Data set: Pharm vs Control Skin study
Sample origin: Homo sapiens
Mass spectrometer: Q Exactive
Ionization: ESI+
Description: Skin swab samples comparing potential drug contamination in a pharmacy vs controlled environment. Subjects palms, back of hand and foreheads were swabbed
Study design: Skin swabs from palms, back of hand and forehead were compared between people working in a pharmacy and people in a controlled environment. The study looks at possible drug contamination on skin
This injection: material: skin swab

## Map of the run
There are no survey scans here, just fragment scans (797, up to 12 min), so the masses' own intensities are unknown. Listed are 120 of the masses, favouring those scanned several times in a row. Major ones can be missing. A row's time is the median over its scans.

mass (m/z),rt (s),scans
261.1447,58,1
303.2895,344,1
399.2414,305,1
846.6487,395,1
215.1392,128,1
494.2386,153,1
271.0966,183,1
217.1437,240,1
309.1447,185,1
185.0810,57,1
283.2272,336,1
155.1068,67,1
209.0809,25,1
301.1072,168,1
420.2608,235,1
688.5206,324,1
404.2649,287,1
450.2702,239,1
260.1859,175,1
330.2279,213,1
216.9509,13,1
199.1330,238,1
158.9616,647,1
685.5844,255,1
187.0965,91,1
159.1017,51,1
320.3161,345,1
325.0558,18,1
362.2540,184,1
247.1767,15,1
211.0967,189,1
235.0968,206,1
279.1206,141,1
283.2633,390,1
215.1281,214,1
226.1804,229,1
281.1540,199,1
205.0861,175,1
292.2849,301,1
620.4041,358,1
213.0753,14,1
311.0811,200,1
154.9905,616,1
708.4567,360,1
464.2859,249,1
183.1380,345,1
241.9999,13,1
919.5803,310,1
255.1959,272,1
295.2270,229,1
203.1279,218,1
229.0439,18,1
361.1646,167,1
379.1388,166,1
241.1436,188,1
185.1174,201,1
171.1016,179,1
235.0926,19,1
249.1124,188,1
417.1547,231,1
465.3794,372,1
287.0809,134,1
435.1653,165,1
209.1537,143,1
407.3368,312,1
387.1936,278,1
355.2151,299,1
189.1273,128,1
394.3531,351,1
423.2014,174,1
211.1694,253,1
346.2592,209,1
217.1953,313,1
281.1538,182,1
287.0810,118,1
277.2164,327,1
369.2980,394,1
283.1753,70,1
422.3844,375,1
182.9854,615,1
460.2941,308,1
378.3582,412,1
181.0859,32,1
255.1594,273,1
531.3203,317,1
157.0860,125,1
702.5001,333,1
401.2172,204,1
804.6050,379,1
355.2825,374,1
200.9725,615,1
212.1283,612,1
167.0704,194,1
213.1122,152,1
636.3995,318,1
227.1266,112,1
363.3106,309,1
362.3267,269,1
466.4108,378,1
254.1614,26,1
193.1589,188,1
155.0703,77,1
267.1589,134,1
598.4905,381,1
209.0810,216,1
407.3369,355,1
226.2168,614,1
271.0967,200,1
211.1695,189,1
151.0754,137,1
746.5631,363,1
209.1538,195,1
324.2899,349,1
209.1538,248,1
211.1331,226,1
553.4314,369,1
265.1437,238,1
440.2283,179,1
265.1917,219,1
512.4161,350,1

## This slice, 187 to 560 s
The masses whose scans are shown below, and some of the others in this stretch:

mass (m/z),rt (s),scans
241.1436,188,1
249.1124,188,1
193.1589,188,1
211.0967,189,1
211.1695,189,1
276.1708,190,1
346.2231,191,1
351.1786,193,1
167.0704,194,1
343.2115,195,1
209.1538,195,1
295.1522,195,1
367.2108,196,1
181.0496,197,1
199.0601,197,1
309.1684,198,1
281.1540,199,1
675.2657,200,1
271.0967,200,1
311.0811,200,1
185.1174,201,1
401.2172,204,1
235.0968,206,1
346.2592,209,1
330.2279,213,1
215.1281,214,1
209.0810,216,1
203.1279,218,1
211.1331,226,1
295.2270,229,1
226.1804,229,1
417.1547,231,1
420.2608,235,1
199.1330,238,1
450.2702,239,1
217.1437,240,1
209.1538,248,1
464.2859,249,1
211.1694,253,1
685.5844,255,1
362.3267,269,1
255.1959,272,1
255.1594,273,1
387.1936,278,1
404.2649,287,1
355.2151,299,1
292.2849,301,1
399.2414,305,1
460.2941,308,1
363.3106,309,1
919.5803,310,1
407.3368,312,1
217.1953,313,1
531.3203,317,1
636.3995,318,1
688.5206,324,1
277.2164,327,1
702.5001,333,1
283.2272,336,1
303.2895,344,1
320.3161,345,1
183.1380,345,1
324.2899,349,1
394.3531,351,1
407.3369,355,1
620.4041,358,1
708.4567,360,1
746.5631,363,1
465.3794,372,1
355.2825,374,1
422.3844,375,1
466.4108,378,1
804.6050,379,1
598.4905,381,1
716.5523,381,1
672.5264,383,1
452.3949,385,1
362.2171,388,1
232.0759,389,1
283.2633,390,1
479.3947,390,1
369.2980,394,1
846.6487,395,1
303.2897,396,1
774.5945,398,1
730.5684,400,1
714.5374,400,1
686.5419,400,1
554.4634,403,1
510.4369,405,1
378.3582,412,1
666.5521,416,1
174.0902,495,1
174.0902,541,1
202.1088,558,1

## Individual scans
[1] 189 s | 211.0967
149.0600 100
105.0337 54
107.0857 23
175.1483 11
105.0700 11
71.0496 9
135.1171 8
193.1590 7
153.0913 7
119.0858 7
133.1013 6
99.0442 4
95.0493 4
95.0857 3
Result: Ion formula C11H15O4+; adduct and structure open. Estimated probability 1.00.
Fragment ions:
  153.0913: C9H13O2+ (loss of C2H2O2)
  149.0600: C9H9O2+ (loss of C2H6O2)
  133.1013: C10H13+ (loss of CH2O4)
  119.0858: C9H11+ (loss of C2H4O4)
  107.0857: C8H11+ (loss of C3H4O4)
  105.0700: C8H9+ (loss of C3H6O4)
  105.0337: C7H5O+ (loss of C4H10O3)
  71.0496: C4H7O+ (loss of C7H8O3)

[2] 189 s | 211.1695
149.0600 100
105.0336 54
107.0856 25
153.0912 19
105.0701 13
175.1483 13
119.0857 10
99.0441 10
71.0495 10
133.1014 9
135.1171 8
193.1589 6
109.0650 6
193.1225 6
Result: Ion C13H23O2+, likely [M+H]+ of C13H22O2; structure open.

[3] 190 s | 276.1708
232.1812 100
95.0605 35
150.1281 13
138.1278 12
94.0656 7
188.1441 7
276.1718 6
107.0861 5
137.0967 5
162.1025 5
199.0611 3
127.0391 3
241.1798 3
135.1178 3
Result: Ion formula probably C15H22N3O2+. Estimated probability 0.89.
Fragment ions:
  276.1718: C15H22N3O2+ (precursor)
  232.1812: C14H22N3+ (loss of CO2)
  188.1441: C13H18N+ (loss of C2H4N2O2)
  162.1025: C9H12N3+ (loss of C6H10O2)
  150.1281: C10H16N+ (loss of C5H6N2O2)
  138.1278: C9H16N+ (loss of C6H6N2O2)
  137.0967: C9H13O+ (loss of C6H9N3O)
  107.0861: C8H11+ (loss of C7H11N3O2)
  95.0605: C5H7N2+ (loss of C10H15NO2)
  94.0656: C6H8N+ (loss of C9H14N2O2)

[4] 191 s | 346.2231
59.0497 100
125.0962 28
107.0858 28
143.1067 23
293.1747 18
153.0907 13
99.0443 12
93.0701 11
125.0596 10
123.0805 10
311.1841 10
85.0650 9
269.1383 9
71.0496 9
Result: Ion C17H32NO6+, likely [M+NH4]+ of C17H28O6; structure open. Estimated probability 0.83.
Fragment ions:
  293.1747: C17H25O4+ (loss of 2 H2O + NH3)
  269.1383: C14H21O5+
  153.0907: C9H13O2+ (loss of C8H19NO4)
  143.1067: C8H15O2+
  125.0962: C8H13O+
  125.0596: C7H9O2+
  123.0805: C8H11O+
  107.0858: C8H11+
  99.0443: C5H7O2+
  93.0701: C7H9+
  85.0650: C5H9O+
  71.0496: C4H7O+
  59.0497: C3H7O+

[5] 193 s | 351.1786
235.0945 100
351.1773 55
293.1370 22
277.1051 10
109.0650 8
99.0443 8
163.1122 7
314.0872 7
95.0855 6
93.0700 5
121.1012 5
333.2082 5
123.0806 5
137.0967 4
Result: Comes out with scan 4, and together they fit one molecule, C17H28O6, as [M+NH4]+ there and [M+Na]+ here. So this ion is probably C17H28NaO6+.
Fragment ions:
  351.1773: C17H28NaO6+ (precursor)
  293.1370: C14H22NaO5+ (loss of C3H6O)
  277.1051: C13H18NaO5+ (loss of C4H10O)
  235.0945: C11H16NaO4+ (loss of C6H12O2)
  163.1122: C11H15O+ (loss of C6H13NaO5)
  137.0967: C9H13O+
  123.0806: C8H11O+
  121.1012: C9H13+
  109.0650: C7H9O+
  99.0443: C5H7O2+
  95.0855: C7H11+
  93.0700: C7H9+

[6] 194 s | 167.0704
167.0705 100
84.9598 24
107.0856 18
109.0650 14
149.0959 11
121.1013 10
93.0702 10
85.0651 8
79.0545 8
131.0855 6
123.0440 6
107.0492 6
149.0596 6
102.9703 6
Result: Ion formula C9H11O3+; adduct and structure open. May be an in-source fragment. Estimated probability 1.00.
Fragment ions:
  167.0705: C9H11O3+ (precursor)
  149.0596: C9H9O2+ (loss of H2O)
  123.0440: C7H7O2+ (loss of C2H4O)
  109.0650: C7H9O+ (loss of C2H2O2)
  107.0492: C7H7O+ (loss of C2H4O2)
  93.0702: C7H9+ (loss of C2H2O3)
  85.0651: C5H9O+ (loss of C4H2O2)
  79.0545: C6H7+ (loss of C3H4O3)

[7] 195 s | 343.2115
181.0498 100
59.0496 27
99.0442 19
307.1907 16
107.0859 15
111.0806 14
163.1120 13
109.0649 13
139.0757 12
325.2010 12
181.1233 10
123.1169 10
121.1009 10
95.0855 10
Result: Ion C18H31O6+, likely [M+H]+ of C18H30O6; structure open. Estimated probability 0.75.
Fragment ions:
  325.2010: C18H29O5+ (loss of H2O)
  307.1907: C18H27O4+ (loss of 2 H2O)
  181.1233: C11H17O2+ (loss of C7H14O4)
  181.0498: C9H9O4+
  163.1120: C11H15O+ (loss of C7H16O5)
  139.0757: C8H11O2+
  123.1169: C9H15+
  121.1009: C9H13+
  111.0806: C7H11O+
  109.0649: C7H9O+
  107.0859: C8H11+
  99.0442: C5H7O2+
  95.0855: C7H11+
  59.0496: C3H7O+

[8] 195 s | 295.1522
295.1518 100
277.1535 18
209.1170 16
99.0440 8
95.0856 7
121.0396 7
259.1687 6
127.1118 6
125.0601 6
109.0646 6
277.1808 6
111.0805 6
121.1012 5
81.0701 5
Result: Ion formula probably C14H24NaO5+. This ion alone may not settle the call. Estimated probability 0.81.
Fragment ions:
  295.1518: C14H24NaO5+ (precursor)
  209.1170: C12H17O3+
  127.1118: C8H15O+ (loss of C6H9NaO4)
  125.0601: C7H9O2+ (loss of C7H15NaO3)
  121.1012: C9H13+ (loss of C5H11NaO5)
  111.0805: C7H11O+ (loss of C7H13NaO4)
  109.0646: C7H9O+ (loss of C7H15NaO4)
  99.0440: C5H7O2+ (loss of C9H17NaO3)
  95.0856: C7H11+
  81.0701: C6H9+

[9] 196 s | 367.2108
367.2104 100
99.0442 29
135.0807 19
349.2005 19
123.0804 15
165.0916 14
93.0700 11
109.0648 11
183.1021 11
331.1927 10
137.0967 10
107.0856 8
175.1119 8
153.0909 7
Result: Ion formula C20H31O6+; adduct and structure open. A better scan would help confirm this. Estimated probability 0.91.
Fragment ions:
  367.2104: C20H31O6+ (precursor)
  349.2005: C20H29O5+ (loss of H2O)
  183.1021: C10H15O3+ (loss of C10H16O3)
  175.1119: C12H15O+ (loss of C8H16O5)
  165.0916: C10H13O2+
  153.0909: C9H13O2+
  137.0967: C9H13O+
  135.0807: C9H11O+
  123.0804: C8H11O+
  109.0648: C7H9O+
  107.0856: C8H11+
  99.0442: C5H7O2+
  93.0700: C7H9+

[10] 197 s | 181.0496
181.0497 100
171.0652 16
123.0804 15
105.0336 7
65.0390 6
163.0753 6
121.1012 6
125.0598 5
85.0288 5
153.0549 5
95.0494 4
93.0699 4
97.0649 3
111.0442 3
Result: Ion formula C9H9O4+; adduct and structure open. Estimated probability 1.00.
Fragment ions:
  181.0497: C9H9O4+ (precursor)
  153.0549: C8H9O3+ (loss of CO)
  125.0598: C7H9O2+ (loss of C2O2)
  111.0442: C6H7O2+ (loss of C3H2O2)
  105.0336: C7H5O+ (loss of C2H4O3)
  97.0649: C6H9O+ (loss of C3O3)
  95.0494: C6H7O+ (loss of C3H2O3)
  93.0699: C7H9+ (loss of C2O4)
  85.0288: C4H5O2+ (loss of C5H4O2)
  65.0390: C5H5+ (loss of C4H4O4)

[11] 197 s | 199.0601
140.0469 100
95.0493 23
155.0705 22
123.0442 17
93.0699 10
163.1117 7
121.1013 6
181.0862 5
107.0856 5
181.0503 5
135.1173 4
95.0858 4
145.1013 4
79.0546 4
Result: Tentative: Syringic acid (C9H10O5, [M+H]+), COc1cc(C(=O)O)cc(OC)c1O, or a close isomer.
Fragment ions:
  181.0503: C9H9O4+ (loss of H2O)
  155.0705: C8H11O3+ (loss of CO2)
  140.0469: C7H8O3+•
  123.0442: C7H7O2+ (loss of C2H4O3)
  95.0493: C6H7O+ (loss of C3H4O4)
  79.0546: C6H7+ (loss of C3H4O5)

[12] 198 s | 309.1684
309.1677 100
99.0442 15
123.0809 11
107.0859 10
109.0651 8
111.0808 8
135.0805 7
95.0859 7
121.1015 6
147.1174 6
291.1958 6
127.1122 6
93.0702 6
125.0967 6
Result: By mass alone: 147.1174 C11H15+, 135.0805 C9H11O+, 127.1122 C8H15O+, 125.0967 C8H13O+, 123.0809 C8H11O+, 121.1015 C9H13+, 111.0808 C7H11O+, 109.0651 C7H9O+, 107.0859 C8H11+, 99.0442 C5H7O2+, 95.0859 C7H11+, 93.0702 C7H9+. Ranked ion formulas (unconfirmed): C15H26NaO5+ 0.14.

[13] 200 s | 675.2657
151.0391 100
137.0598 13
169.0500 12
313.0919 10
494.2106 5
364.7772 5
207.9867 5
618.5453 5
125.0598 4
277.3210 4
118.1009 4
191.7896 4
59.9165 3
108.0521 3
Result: Tentatively COc1cc(CC(CO)C(CO)Cc2ccc(OC3OC(COC(=O)c4ccc(O)c(OC)c4)C(O)C(O)C3O)c(OC)c2)ccc1O or a related isomer (C34H42O14, [M+H]+). Estimated probability 0.52.
Fragment ions:
  313.0919: C14H17O8+
  169.0500: C8H9O4+
  151.0391: C8H7O3+
  137.0598: C8H9O2+
  125.0598: C7H9O2+
Chance of each structure for C34H42O14 [M+H]+:
  COc1cc(CC(CO)C(CO)Cc2ccc(OC3OC(COC(=O)c4ccc(O)c(OC)c4)C(O)C(O)C3O)c(OC)c2)ccc1O 41%
  not listed 59%

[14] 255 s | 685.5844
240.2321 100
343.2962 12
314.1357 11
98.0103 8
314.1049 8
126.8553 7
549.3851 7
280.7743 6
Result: Tentatively Lauramidopropyl betaine, CCCCCCCCCCCC(=O)NCCC[N+](C)(C)CC(=O)[O-] or a related isomer (C19H38N2O3, [2M+H]+). This ion alone may not settle the call. Estimated probability 0.54.
Fragment ions:
  343.2962: C19H39N2O3+
  240.2321: C15H30NO+

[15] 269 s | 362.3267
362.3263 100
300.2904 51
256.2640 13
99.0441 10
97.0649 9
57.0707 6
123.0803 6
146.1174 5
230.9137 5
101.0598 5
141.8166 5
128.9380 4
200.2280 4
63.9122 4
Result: Ion formula probably C20H44NO4+. Estimated probability 0.81.
Fragment ions:
  362.3263: C20H44NO4+ (precursor)
  300.2904: C18H38NO2+ (loss of C2H6O2)
  256.2640: C16H34NO+ (loss of C4H10O3)
  146.1174: C7H16NO2+
  123.0803: C8H11O+
  101.0598: C5H9O2+
  99.0441: C5H7O2+
  97.0649: C6H9O+
  57.0707: C4H9+

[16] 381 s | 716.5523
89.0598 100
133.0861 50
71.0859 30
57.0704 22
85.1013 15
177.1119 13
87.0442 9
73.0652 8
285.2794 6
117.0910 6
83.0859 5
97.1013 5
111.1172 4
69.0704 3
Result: Tentatively CCCCCCCCCCCCCCOCCOCCOCCOCCOCCOCCOCCOCCOCCOCCOCCO or a related isomer (C36H74O12, [M+NH4]+). Estimated probability 0.57. Class: Organooxygen compounds.
Fragment ions:
  285.2794: C18H37O2+
  177.1119: C8H17O4+
  133.0861: C6H13O3+
  117.0910: C6H13O2+
  97.1013: C7H13+
  89.0598: C4H9O2+
  87.0442: C4H7O2+
  85.1013: C6H13+
  83.0859: C6H11+
  73.0652: C4H9O+
  71.0859: C5H11+
  57.0704: C4H9+

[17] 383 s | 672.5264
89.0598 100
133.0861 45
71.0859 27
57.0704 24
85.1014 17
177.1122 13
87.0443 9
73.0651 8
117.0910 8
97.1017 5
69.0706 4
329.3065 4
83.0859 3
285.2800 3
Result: Tentatively CCCCCCCCCCCCCCOCCOCCOCCOCCOCCOCCOCCOCCOCCOCCO or a related isomer (C34H70O11, [M+NH4]+). Estimated probability 0.60.
Fragment ions:
  177.1122: C8H17O4+
  133.0861: C6H13O3+
  117.0910: C6H13O2+
  97.1017: C7H13+
  89.0598: C4H9O2+
  87.0443: C4H7O2+
  85.1014: C6H13+
  73.0651: C4H9O+
  71.0859: C5H11+
  69.0706: C5H9+
  57.0704: C4H9+

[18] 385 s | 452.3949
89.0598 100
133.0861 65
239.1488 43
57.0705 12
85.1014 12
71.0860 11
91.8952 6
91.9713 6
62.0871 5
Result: Likely CCCCCCCCCCCCCCOCCOCCOCCOCCOCCO or a close isomer (C24H50O6, [M+NH4]+). Estimated probability 0.73.
Fragment ions:
  239.1488: C10H23O6+
  85.1014: C6H13+
  71.0860: C5H11+
  57.0705: C4H9+

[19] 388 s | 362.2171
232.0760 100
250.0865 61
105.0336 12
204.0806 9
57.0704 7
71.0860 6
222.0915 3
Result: By mass alone: 71.0860 C5H11+, 57.0704 C4H9+.

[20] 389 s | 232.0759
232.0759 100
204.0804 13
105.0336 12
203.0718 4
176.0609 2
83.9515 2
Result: [M+H-H2O]+ of C16H11NO2, probably 2-Cyano-3,3-diphenylacrylic acid, N#CC(C(=O)O)=C(c1ccccc1)c1ccccc1. Estimated probability 0.78.
Fragment ions:
  232.0759: C16H10NO+ (precursor)
  204.0804: C15H10N+ (loss of CO)
  105.0336: C7H5O+ (loss of C9H5N)
Chance of each structure for C16H11NO2 [M+H-H2O]+:
  2-Cyano-3,3-diphenylacrylic acid, N#CC(C(=O)O)=C(c1ccccc1)c1ccccc1 78%
  not listed 22%

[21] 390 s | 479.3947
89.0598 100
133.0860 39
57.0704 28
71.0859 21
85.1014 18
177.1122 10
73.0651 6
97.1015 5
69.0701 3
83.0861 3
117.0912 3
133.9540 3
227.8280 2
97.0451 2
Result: Tentatively 3,6,9,12,15,18-Hexaoxadotriacontan-1-ol, CCCCCCCCCCCCCCOCCOCCOCCOCCOCCOCCO or a related isomer (C26H54O7, [M+H]+). Estimated probability 0.67.
Fragment ions:
  97.1015: C7H13+
  85.1014: C6H13+
  73.0651: C4H9O+
  71.0859: C5H11+
  57.0704: C4H9+

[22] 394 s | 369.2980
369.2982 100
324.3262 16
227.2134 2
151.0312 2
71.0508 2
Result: Ion formula C20H42NaO4+; adduct and structure open. This ion alone may not settle the call.

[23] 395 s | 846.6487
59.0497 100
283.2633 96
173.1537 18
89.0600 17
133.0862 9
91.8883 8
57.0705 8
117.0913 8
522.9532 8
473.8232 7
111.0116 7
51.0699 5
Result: Ion formula probably C43H92NO14+. A better scan would help confirm this. Estimated probability 0.61.
Fragment ions:
  283.2633: C18H35O2+
  173.1537: C10H21O2+
  133.0862: C6H13O3+
  117.0913: C6H13O2+
  89.0600: C4H9O2+
  59.0497: C3H7O+
  57.0705: C4H9+

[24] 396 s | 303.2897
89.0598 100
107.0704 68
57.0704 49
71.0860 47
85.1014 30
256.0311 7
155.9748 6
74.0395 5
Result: Tentatively 2-(2-tetradecoxyethoxy)ethanol, CCCCCCCCCCCCCCOCCOCCO or a related isomer (C18H38O3, [M+H]+). Estimated probability 0.51. Class: Organooxygen compounds.
Fragment ions:
  107.0704: C4H11O3+ (loss of C14H28)
  85.1014: C6H13+
  71.0860: C5H11+
  57.0704: C4H9+
Chance of each structure for C18H38O3 [M+H]+:
  2-(2-tetradecoxyethoxy)ethanol, CCCCCCCCCCCCCCOCCOCCO 38%
  not listed 62%

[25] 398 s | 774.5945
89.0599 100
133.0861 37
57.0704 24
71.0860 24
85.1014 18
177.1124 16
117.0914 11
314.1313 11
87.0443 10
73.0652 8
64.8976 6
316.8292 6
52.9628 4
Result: Ion C39H84NO13+, likely [M+NH4]+ of C39H80O13; structure open. Estimated probability 0.77.
Fragment ions:
  177.1124: C8H17O4+
  133.0861: C6H13O3+
  117.0914: C6H13O2+
  89.0599: C4H9O2+
  87.0443: C4H7O2+
  85.1014: C6H13+
  73.0652: C4H9O+
  71.0860: C5H11+
  57.0704: C4H9+
Chance of each structure for C39H80O13 [M+NH4]+:
  CCCCCCCCCCCCCCCOCCOCCOCCOCCOCCOCCOCCOCCOCCOCCOCCOCCO 8%
  CCCCCCCCCCCCCOCC(C)OCC(C)OCCOCCOCCOCCOCCOCCOCCOCCOCCOCCO (in silico) 3%
  CCCCCCCCCCCCOCC(C)OCC(C)OCC(C)OCCOCCOCCOCCOCCOCCOCCOCCOCCO (in silico) 3%
  not listed 86%

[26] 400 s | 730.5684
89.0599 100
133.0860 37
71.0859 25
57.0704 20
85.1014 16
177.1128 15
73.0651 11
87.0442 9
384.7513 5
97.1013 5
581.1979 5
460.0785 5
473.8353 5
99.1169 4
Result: Tentatively CCCCCCCCCCCCCCCOCCOCCOCCOCCOCCOCCOCCOCCOCCOCCOCCO or a related isomer (C37H76O12, [M+NH4]+). Estimated probability 0.53.
Fragment ions:
  177.1128: C8H17O4+
  133.0860: C6H13O3+
  99.1169: C7H15+
  97.1013: C7H13+
  89.0599: C4H9O2+
  87.0442: C4H7O2+
  85.1014: C6H13+
  73.0651: C4H9O+
  71.0859: C5H11+
  57.0704: C4H9+

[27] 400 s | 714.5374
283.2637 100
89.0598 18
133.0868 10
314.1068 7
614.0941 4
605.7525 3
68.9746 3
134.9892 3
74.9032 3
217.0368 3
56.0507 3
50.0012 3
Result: Likely CCCCCCCCCCCCCCCC(=O)OCCOCCOCCOCCOCCOCCOCCOCCOCCOCCO or a close isomer (C36H72O12, [M+NH4]+). Estimated probability 0.71.
Fragment ions:
  283.2637: C18H35O2+
  133.0868: C6H13O3+
  89.0598: C4H9O2+

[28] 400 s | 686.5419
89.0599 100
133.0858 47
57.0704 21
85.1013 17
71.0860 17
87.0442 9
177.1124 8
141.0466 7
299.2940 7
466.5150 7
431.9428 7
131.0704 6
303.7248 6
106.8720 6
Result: Tentatively CCCCCCCCCCCCCCCOCCOCCOCCOCCOCCOCCOCCOCCOCCOCCO or a related isomer (C35H72O11, [M+NH4]+). Estimated probability 0.52.
Fragment ions:
  299.2940: C19H39O2+
  177.1124: C8H17O4+
  133.0858: C6H13O3+
  131.0704: C6H11O3+
  89.0599: C4H9O2+
  87.0442: C4H7O2+
  85.1013: C6H13+
  71.0860: C5H11+
  57.0704: C4H9+
Chance of each structure for C35H72O11 [M+NH4]+:
  CCCCCCCCCCCCCCCOCCOCCOCCOCCOCCOCCOCCOCCOCCOCCO 40%
  not listed 60%

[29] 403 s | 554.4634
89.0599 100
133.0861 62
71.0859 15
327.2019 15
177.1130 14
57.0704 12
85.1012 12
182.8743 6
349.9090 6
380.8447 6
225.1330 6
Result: Tentatively CCCCCCCCCCCCCCCOCCOCCOCCOCCOCCOCCOCCO or a related isomer (C29H60O8, [M+NH4]+). Estimated probability 0.62.
Fragment ions:
  327.2019: C14H31O8+
  225.1330: C9H21O6+
  85.1012: C6H13+
  71.0859: C5H11+
  57.0704: C4H9+

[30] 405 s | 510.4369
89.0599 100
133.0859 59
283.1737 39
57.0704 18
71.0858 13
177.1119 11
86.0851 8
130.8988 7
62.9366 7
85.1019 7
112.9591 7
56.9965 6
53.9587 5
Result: Tentatively CCCCCCCCCCCCCCCOCCOCCOCCOCCOCCOCCO or a related isomer (C27H56O7, [M+NH4]+). Estimated probability 0.64. Class: Organooxygen compounds.
Fragment ions:
  85.1019: C6H13+
  71.0858: C5H11+
  57.0704: C4H9+
  56.9965: C2HO2+

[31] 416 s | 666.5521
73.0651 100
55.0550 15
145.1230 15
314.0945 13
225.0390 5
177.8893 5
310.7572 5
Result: By mass alone: 73.0651 C4H9O+. Ranked ion formulas (unconfirmed): C36H76NO9+ 0.39.

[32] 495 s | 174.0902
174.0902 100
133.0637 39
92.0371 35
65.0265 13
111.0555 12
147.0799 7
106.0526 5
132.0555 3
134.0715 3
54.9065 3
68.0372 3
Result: Neutral losses: HCN to 147.0799. By mass alone: 134.0715 C7H8N3+, 132.0555 C7H6N3+.

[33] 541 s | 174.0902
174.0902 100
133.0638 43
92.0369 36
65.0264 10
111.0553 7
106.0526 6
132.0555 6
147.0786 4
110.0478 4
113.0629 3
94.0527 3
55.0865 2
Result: By mass alone: 132.0555 C7H6N3+.

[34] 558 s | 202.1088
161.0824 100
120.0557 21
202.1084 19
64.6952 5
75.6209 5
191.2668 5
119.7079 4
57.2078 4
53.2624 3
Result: Ion formula C10H12N5+; adduct and structure open. Estimated probability 0.99.
Fragment ions:
  202.1084: C10H12N5+ (precursor)
  161.0824: C8H9N4+ (loss of C2H3N)
  120.0557: C6H6N3+ (loss of C4H6N2)

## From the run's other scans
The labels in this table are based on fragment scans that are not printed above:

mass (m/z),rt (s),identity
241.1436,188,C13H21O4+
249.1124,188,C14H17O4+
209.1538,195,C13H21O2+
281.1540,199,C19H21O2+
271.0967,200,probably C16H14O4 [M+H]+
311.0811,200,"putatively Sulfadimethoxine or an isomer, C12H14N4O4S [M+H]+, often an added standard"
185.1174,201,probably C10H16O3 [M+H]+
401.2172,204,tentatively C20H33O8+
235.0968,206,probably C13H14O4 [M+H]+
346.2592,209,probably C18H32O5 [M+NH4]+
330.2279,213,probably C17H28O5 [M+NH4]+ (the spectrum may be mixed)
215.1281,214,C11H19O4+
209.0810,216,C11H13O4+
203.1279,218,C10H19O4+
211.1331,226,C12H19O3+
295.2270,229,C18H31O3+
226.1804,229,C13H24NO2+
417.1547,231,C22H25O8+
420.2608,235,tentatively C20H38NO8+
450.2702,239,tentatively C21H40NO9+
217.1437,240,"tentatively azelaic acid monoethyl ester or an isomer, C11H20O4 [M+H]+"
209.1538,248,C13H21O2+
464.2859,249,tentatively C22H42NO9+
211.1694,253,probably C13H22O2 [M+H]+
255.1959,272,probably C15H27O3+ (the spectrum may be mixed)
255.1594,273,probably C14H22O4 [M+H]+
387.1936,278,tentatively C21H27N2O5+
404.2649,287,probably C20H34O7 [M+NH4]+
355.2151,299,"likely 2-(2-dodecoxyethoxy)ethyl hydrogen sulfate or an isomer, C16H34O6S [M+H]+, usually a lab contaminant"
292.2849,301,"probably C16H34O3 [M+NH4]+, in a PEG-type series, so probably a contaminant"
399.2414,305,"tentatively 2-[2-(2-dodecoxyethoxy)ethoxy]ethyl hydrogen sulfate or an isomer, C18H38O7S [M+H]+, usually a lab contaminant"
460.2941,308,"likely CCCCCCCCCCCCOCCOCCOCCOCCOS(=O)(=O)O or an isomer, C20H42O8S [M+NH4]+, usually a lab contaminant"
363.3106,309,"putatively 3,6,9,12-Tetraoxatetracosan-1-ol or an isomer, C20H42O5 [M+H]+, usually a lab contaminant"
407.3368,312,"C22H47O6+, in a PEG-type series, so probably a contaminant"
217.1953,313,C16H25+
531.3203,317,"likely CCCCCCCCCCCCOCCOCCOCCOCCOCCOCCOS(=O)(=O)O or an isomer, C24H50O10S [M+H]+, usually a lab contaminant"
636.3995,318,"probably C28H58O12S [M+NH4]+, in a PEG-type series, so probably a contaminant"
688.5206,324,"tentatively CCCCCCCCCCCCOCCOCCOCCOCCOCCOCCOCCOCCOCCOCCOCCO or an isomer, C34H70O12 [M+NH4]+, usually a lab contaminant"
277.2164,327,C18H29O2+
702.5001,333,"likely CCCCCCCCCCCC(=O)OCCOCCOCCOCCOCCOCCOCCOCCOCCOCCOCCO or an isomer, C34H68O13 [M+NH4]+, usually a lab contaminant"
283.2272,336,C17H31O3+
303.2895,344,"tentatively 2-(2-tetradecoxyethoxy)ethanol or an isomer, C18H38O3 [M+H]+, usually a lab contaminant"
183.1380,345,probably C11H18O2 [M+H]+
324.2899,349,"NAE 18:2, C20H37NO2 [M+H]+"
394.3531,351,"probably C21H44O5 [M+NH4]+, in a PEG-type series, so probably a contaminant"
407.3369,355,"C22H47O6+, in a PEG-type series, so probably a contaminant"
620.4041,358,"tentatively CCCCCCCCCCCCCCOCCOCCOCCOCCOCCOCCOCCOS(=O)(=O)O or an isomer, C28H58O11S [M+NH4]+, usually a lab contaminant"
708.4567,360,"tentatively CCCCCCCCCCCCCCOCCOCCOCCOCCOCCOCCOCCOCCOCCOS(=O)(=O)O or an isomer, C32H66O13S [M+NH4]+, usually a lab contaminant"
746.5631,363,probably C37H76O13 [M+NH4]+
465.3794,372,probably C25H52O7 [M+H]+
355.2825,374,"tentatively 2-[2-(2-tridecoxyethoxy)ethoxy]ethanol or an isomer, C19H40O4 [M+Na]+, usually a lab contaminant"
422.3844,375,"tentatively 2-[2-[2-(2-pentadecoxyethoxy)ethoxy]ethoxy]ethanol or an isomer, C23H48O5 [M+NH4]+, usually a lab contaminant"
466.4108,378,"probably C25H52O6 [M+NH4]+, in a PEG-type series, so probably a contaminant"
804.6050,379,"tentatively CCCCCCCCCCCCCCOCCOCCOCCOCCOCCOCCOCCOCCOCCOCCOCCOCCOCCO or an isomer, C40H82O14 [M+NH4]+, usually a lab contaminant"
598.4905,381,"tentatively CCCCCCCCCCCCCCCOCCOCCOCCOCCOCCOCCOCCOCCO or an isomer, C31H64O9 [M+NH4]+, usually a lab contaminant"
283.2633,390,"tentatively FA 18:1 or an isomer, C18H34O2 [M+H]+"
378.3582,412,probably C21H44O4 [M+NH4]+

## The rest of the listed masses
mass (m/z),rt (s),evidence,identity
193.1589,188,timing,probably [M+H-H2O]+ of the molecule that gives 211.1695 (C13H22O2)
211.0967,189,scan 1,C11H15O4+
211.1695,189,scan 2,probably C13H22O2 [M+H]+
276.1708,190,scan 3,tentatively C15H22N3O2+
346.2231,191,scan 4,probably C17H28O6 [M+NH4]+
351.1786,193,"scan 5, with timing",probably [M+Na]+ of the molecule that gives 346.2231 (C17H28O6)
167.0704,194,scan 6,C9H11O3+
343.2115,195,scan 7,probably C18H30O6 [M+H]+
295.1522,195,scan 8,tentatively C14H24NaO5+
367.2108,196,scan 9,probably C20H31O6+
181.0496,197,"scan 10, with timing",probably [M+H-H2O]+ of the molecule that gives 199.0601 (tentatively Syringic acid or an isomer)
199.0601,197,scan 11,"tentatively Syringic acid or an isomer, C9H10O5 [M+H]+"
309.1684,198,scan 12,unknown
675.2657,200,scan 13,"tentatively COc1cc(CC(CO)C(CO)Cc2ccc(OC3OC(COC(=O)c4ccc(O)c(OC)c4)C(O)C(O)C3O)c(OC)c2)ccc1O or an isomer, C34H42O14 [M+H]+"
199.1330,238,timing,probably [M+H-H2O]+ of the molecule that gives 217.1437 (tentatively azelaic acid monoethyl ester or an isomer)
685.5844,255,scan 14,"tentatively Lauramidopropyl betaine or an isomer, C19H38N2O3 [2M+H]+, usually a lab contaminant"
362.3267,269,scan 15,tentatively C20H44NO4+
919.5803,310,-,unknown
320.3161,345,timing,"probably [M+NH4]+ of the molecule that gives 303.2895 (tentatively 2-(2-tetradecoxyethoxy)ethanol or an isomer), usually a lab contaminant"
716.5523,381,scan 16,"tentatively CCCCCCCCCCCCCCOCCOCCOCCOCCOCCOCCOCCOCCOCCOCCOCCO or an isomer, C36H74O12 [M+NH4]+, usually a lab contaminant"
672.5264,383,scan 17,"tentatively CCCCCCCCCCCCCCOCCOCCOCCOCCOCCOCCOCCOCCOCCOCCO or an isomer, C34H70O11 [M+NH4]+, usually a lab contaminant"
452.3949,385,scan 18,"likely CCCCCCCCCCCCCCOCCOCCOCCOCCOCCO or an isomer, C24H50O6 [M+NH4]+, usually a lab contaminant"
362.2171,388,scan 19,unknown
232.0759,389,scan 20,"likely 2-Cyano-3,3-diphenylacrylic acid, C16H11NO2 [M+H-H2O]+"
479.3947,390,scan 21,"tentatively 3,6,9,12,15,18-Hexaoxadotriacontan-1-ol or an isomer, C26H54O7 [M+H]+, usually a lab contaminant"
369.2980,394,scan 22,probably C20H42NaO4+
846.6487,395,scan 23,tentatively C43H92NO14+
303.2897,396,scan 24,"tentatively 2-(2-tetradecoxyethoxy)ethanol or an isomer, C18H38O3 [M+H]+, usually a lab contaminant"
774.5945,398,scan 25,probably C39H80O13 [M+NH4]+
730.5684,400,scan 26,"tentatively CCCCCCCCCCCCCCCOCCOCCOCCOCCOCCOCCOCCOCCOCCOCCOCCO or an isomer, C37H76O12 [M+NH4]+, usually a lab contaminant"
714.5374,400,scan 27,"likely CCCCCCCCCCCCCCCC(=O)OCCOCCOCCOCCOCCOCCOCCOCCOCCOCCO or an isomer, C36H72O12 [M+NH4]+, usually a lab contaminant"
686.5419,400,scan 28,"tentatively CCCCCCCCCCCCCCCOCCOCCOCCOCCOCCOCCOCCOCCOCCOCCO or an isomer, C35H72O11 [M+NH4]+, usually a lab contaminant"
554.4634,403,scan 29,"tentatively CCCCCCCCCCCCCCCOCCOCCOCCOCCOCCOCCOCCO or an isomer, C29H60O8 [M+NH4]+, usually a lab contaminant"
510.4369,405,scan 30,"tentatively CCCCCCCCCCCCCCCOCCOCCOCCOCCOCCOCCO or an isomer, C27H56O7 [M+NH4]+, usually a lab contaminant"
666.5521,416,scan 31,unknown
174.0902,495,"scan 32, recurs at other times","unknown (perhaps background, or a peak's tail)"
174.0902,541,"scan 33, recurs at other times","unknown (perhaps background, or a peak's tail)"
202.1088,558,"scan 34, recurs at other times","C10H12N5+ (perhaps background, or a peak's tail)"

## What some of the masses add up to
- At 189 s, 2 masses probably come from one molecule, C13H22O2: 211.1695 [M+H]+ and 193.1589 [M+H-H2O]+.
- At 191 s, 2 masses probably come from one molecule, C17H28O6: 346.2231 [M+NH4]+ and 351.1786 [M+Na]+.
- At 197 s, 2 masses probably come from one molecule, tentatively Syringic acid or an isomer (C9H10O5): 199.0601 [M+H]+ and 181.0496 [M+H-H2O]+.
- At 240 s, 2 masses probably come from one molecule, tentatively azelaic acid monoethyl ester or an isomer (C11H20O4): 217.1437 [M+H]+ and 199.1330 [M+H-H2O]+.
- At 344 s, 2 masses probably come from one molecule, tentatively 2-(2-tetradecoxyethoxy)ethanol or an isomer (C18H38O3), usually a lab contaminant: 303.2895 [M+H]+ and 320.3161 [M+NH4]+.